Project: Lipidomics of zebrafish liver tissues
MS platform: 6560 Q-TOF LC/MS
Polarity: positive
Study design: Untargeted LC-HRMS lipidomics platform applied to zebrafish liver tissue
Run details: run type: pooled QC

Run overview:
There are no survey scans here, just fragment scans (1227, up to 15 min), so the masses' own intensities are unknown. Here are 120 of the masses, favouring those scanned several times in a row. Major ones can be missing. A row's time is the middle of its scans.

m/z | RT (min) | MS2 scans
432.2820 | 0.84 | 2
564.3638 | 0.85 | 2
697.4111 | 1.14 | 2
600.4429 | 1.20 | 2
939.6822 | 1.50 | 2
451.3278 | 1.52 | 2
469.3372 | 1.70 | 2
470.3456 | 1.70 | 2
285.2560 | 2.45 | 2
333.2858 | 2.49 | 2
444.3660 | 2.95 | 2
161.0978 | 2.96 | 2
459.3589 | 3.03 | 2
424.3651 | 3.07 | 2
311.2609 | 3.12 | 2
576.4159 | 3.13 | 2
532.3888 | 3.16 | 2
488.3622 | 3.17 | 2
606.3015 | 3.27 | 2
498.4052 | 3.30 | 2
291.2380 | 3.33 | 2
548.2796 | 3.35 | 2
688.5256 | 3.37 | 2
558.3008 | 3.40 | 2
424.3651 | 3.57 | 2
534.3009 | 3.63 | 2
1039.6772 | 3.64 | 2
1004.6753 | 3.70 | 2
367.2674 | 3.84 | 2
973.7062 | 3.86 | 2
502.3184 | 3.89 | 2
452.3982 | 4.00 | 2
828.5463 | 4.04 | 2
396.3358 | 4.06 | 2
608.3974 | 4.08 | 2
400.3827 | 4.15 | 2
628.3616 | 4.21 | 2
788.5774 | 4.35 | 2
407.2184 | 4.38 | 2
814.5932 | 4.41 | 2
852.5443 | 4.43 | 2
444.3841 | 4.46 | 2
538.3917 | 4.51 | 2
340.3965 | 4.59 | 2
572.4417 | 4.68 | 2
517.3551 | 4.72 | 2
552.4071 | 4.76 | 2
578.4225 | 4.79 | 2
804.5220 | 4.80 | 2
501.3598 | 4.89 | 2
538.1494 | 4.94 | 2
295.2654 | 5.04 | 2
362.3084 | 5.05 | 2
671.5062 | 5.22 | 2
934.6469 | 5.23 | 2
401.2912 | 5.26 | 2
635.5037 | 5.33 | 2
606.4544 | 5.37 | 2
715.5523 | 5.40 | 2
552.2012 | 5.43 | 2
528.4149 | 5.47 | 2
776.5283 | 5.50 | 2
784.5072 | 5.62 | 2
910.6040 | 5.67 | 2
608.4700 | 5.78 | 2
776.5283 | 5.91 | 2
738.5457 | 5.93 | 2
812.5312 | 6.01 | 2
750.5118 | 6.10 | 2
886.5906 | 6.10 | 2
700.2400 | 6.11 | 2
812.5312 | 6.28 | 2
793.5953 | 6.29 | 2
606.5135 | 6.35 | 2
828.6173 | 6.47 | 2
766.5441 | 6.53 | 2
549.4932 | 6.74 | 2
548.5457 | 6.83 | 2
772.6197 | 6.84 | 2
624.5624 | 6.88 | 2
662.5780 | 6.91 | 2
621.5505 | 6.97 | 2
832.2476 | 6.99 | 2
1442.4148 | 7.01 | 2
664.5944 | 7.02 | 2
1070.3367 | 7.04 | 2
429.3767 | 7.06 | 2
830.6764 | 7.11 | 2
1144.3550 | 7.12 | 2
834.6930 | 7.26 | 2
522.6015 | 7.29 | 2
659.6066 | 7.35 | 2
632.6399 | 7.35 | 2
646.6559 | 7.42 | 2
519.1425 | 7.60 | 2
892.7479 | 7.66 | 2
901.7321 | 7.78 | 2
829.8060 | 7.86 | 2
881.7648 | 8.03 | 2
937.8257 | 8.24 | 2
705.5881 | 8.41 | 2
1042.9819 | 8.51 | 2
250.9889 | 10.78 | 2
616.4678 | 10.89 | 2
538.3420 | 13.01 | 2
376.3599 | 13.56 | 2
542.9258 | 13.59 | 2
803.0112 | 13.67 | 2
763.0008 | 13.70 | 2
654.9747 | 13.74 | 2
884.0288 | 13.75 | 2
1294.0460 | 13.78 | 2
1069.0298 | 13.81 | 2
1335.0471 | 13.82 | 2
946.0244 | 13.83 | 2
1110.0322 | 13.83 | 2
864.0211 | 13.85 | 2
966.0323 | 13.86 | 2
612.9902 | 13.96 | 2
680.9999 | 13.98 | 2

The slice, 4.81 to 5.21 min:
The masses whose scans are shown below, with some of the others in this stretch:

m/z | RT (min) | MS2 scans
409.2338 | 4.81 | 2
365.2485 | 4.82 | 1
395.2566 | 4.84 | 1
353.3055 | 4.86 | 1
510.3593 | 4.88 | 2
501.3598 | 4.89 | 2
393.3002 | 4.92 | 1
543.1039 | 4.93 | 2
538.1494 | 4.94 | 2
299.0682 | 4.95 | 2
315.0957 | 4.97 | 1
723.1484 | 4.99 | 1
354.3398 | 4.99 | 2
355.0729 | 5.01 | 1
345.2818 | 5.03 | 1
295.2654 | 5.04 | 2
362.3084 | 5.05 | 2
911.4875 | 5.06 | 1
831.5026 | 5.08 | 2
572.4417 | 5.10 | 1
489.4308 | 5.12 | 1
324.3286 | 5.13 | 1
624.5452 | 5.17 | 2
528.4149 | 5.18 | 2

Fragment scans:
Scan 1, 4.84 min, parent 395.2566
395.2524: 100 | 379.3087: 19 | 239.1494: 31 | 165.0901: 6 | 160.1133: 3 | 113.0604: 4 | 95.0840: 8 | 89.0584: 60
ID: Tentative composition C19H40O6P+. This scan alone may not settle the call.

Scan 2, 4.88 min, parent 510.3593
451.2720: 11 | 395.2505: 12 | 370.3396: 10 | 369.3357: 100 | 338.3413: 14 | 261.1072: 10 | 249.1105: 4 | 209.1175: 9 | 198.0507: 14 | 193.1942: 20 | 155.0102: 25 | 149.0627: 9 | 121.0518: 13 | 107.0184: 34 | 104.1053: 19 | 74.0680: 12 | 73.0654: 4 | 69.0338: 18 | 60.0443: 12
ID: Level 3: LPE 20:0 | C25H52NO7P | [M+H]+.
Fragment ions:
- 369.3357 C23H45O3+
- 338.3413 C22H44NO+
- 249.1105 C14H17O4+
- 209.1175 C12H17O3+
- 193.1942 C14H25+
- 155.0102 C3H8O5P+
- 121.0518 C7H7NO+•
- 73.0654 C4H9O+
- 69.0338 C4H5O+
- 60.0443 C2H6NO+

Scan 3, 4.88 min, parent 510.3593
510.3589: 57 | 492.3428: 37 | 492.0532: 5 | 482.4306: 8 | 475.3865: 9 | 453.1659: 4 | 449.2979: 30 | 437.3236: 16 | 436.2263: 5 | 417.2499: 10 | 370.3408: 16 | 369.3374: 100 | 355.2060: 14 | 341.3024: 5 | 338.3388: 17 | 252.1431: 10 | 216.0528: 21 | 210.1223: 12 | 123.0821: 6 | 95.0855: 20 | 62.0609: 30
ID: lysophosphatidylethanolamine; LPE 20:0; C25H52NO7P; [M+H]+.
Fragment ions:
- 510.3589 C25H53NO7P+ (precursor)
- 492.3428 C25H51NO6P+ loss of H2O
- 369.3374 C23H45O3+
- 341.3024 C21H41O3+
- 95.0855 C7H11+
- 62.0609 C2H8NO+

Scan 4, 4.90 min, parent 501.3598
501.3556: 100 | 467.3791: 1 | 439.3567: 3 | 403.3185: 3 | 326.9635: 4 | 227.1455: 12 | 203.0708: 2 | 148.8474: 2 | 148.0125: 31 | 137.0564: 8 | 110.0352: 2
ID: Tentative composition C29H50NaO5+. Another ion of the same compound would help confirm this. Confidence 0.82.
Fragment ions:
- 501.3556 C29H50NaO5+ (precursor)
- 439.3567 C28H48NaO2+ loss of CH2O3
- 203.0708 C12H11O3+
- 148.0125 C6H5NaO3+•
- 137.0564 C6H10NaO2+

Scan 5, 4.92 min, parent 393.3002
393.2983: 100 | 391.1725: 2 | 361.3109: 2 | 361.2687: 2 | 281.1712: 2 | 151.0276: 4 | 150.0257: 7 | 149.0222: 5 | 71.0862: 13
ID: [M+Na]+ of C22H42O4, probably Di(2-ethylhexyl) adipate, CCCCC(CC)COC(=O)CCCCC(=O)OCC(CC)CCCC.

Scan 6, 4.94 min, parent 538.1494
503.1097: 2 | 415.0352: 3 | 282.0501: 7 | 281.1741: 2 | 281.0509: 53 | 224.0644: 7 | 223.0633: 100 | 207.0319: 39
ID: Likely siloxane background ion. Confidence 0.95.

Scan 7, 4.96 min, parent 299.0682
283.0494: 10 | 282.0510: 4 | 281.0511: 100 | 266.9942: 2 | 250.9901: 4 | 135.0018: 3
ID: Likely siloxane background ion. Confidence 0.95.

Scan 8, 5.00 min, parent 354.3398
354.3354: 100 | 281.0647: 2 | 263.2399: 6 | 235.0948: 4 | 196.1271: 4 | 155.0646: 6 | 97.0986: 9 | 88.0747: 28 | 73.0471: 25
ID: Tentative composition C22H44NO2+.

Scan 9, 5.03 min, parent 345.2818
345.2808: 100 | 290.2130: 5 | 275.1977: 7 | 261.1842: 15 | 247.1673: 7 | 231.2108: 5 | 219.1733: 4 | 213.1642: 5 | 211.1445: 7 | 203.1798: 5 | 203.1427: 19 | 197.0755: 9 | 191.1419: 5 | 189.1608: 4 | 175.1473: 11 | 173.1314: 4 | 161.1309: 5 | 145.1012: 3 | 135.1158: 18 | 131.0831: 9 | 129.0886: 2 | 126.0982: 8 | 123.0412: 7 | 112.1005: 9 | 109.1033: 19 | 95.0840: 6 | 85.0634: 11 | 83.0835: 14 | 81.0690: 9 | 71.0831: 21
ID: Tentative composition C23H37O2+.

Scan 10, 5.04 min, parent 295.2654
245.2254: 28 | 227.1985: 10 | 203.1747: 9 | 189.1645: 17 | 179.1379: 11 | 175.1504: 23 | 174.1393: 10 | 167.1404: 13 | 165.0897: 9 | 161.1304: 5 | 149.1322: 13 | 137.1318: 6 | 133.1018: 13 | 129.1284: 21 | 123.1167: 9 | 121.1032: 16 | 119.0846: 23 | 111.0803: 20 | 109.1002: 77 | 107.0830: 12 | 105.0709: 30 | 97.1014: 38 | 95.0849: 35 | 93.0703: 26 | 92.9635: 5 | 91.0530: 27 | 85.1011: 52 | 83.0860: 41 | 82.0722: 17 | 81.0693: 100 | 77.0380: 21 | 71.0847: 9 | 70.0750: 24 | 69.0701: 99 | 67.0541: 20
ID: Composition C19H35O2+; not identified further. Confidence 1.00.
Fragment ions:
- 245.2254 C18H29+
- 149.1322 C11H17+
- 137.1318 C10H17+
- 133.1018 C10H13+
- 123.1167 C9H15+
- 119.0846 C9H11+
- 111.0803 C7H11O+
- 109.1002 C8H13+
- 97.1014 C7H13+
- 95.0849 C7H11+
- 93.0703 C7H9+
- 85.1011 C6H13+
- 83.0860 C6H11+
- 81.0693 C6H9+
- 77.0380 C6H5+
- 71.0847 C5H11+
- 69.0701 C5H9+
- 67.0541 C5H7+

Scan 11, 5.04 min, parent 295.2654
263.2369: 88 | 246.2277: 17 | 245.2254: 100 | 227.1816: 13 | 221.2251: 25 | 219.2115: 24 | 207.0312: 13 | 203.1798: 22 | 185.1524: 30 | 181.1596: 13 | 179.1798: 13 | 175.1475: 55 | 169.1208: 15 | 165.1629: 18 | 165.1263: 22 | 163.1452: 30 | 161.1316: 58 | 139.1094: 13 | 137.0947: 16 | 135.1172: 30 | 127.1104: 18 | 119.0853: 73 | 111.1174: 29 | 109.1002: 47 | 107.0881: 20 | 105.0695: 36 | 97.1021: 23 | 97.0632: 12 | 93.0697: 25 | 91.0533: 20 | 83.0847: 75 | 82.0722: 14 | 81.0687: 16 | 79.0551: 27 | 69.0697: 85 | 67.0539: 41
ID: Composition C19H35O2+; not identified further. Confidence 1.00.
Fragment ions:
- 263.2369 C18H31O+ loss of CH4O
- 245.2254 C18H29+
- 221.2251 C16H29+ loss of C3H6O2
- 219.2115 C16H27+ loss of C3H8O2
- 185.1524 C11H21O2+
- 181.1596 C12H21O+
- 179.1798 C13H23+
- 165.1629 C12H21+
- 165.1263 C11H17O+
- 161.1316 C12H17+
- 135.1172 C10H15+
- 119.0853 C9H11+
- 111.1174 C8H15+
- 109.1002 C8H13+
- 105.0695 C8H9+
- 97.1021 C7H13+
- 93.0697 C7H9+
- 91.0533 C7H7+
- 83.0847 C6H11+
- 79.0551 C6H7+
- 69.0697 C5H9+
- 67.0539 C5H7+

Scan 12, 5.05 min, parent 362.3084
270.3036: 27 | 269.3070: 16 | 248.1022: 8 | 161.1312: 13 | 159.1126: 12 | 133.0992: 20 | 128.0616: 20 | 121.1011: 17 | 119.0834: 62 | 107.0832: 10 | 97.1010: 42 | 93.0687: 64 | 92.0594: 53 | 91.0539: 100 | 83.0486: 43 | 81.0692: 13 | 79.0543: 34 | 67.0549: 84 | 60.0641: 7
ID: Composition C23H40NO2+; not identified further. Confidence 0.97.
Fragment ions:
- 161.1312 C12H17+
- 128.0616 C10H8+•
- 121.1011 C9H13+
- 97.1010 C7H13+
- 91.0539 C7H7+
- 83.0486 C5H7O+
- 81.0692 C6H9+
- 79.0543 C6H7+
- 67.0549 C5H7+

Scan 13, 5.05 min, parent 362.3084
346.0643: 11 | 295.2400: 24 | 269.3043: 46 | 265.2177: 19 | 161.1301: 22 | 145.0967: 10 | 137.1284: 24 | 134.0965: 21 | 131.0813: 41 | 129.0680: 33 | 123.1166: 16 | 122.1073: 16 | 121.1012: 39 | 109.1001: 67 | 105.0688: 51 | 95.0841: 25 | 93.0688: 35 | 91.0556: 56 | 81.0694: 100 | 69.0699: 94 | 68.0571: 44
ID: Composition C23H40NO2+; not identified further. Confidence 0.96.
Fragment ions:
- 295.2400 C22H31+
- 265.2177 C17H29O2+ loss of C6H11N
- 123.1166 C9H15+
- 121.1012 C9H13+
- 109.1001 C8H13+
- 105.0688 C8H9+
- 93.0688 C7H9+
- 81.0694 C6H9+
- 69.0699 C5H9+

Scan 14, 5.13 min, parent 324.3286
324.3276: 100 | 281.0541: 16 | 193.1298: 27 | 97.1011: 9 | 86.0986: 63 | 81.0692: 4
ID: Composition C21H42NO+; not identified further.

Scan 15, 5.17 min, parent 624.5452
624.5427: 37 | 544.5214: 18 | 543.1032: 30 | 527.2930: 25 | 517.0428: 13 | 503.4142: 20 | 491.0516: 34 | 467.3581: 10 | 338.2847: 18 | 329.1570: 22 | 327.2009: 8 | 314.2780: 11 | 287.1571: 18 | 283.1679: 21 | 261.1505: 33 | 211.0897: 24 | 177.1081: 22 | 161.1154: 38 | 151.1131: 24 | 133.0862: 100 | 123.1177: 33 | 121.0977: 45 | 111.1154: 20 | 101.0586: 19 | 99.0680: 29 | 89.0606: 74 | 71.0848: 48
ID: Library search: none. No formula scored well. Small ions: 133.0862 C6H13O3+, 123.1177 C9H15+, 89.0606 C4H9O2+, 71.0848 C5H11+. Often a marker: 133.0862 (polyethylene glycol unit), 89.0606 (polyethylene glycol unit); isomers are possible.

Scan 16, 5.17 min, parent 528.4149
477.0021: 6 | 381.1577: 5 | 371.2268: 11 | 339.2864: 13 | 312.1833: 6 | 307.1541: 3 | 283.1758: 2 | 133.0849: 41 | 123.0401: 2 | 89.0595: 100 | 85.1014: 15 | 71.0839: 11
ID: [M+NH4]+ of C26H54O9; a weak lead is CCCCCCCCCCOCCOCCOCCOCCOCCOCCOCCOCCO or something close to it. Confidence 0.67.
Fragment ions:
- 371.2268 C16H35O9+
- 133.0849 C6H13O3+
- 89.0595 C4H9O2+
- 85.1014 C6H13+

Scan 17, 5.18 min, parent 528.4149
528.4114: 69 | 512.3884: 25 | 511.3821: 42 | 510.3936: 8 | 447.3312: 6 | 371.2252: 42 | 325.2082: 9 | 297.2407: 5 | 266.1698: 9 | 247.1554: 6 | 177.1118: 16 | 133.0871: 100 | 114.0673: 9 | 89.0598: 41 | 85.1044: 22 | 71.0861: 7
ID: Composition C26H58NO9+; not identified further.

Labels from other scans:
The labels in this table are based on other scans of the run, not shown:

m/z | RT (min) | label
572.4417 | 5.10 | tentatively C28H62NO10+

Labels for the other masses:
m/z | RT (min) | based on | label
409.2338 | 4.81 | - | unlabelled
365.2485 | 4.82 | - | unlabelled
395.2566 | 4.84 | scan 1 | tentatively C19H40O6P+
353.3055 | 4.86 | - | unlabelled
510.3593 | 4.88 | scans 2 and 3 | LPE 20:0, C25H52NO7P [M+H]+
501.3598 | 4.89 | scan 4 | tentatively C29H50NaO5+
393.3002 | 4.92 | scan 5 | likely Di(2-ethylhexyl) adipate, C22H42O4 [M+Na]+, usually a lab contaminant
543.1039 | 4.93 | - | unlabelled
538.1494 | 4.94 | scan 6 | probably a siloxane background ion
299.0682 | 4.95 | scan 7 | probably a siloxane background ion
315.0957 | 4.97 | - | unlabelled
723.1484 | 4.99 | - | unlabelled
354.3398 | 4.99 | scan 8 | tentatively C22H44NO2+
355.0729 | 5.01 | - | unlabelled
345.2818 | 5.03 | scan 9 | tentatively C23H37O2+
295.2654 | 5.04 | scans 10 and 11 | C19H35O2+
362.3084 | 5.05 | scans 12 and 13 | C23H40NO2+
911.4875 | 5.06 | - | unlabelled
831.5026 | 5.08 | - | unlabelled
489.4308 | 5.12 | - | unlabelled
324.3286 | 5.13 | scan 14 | probably C21H42NO+
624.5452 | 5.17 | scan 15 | unlabelled
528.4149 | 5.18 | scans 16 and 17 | tentatively CCCCCCCCCCOCCOCCOCCOCCOCCOCCOCCOCCO or an isomer, C26H54O9 [M+NH4]+, usually a lab contaminant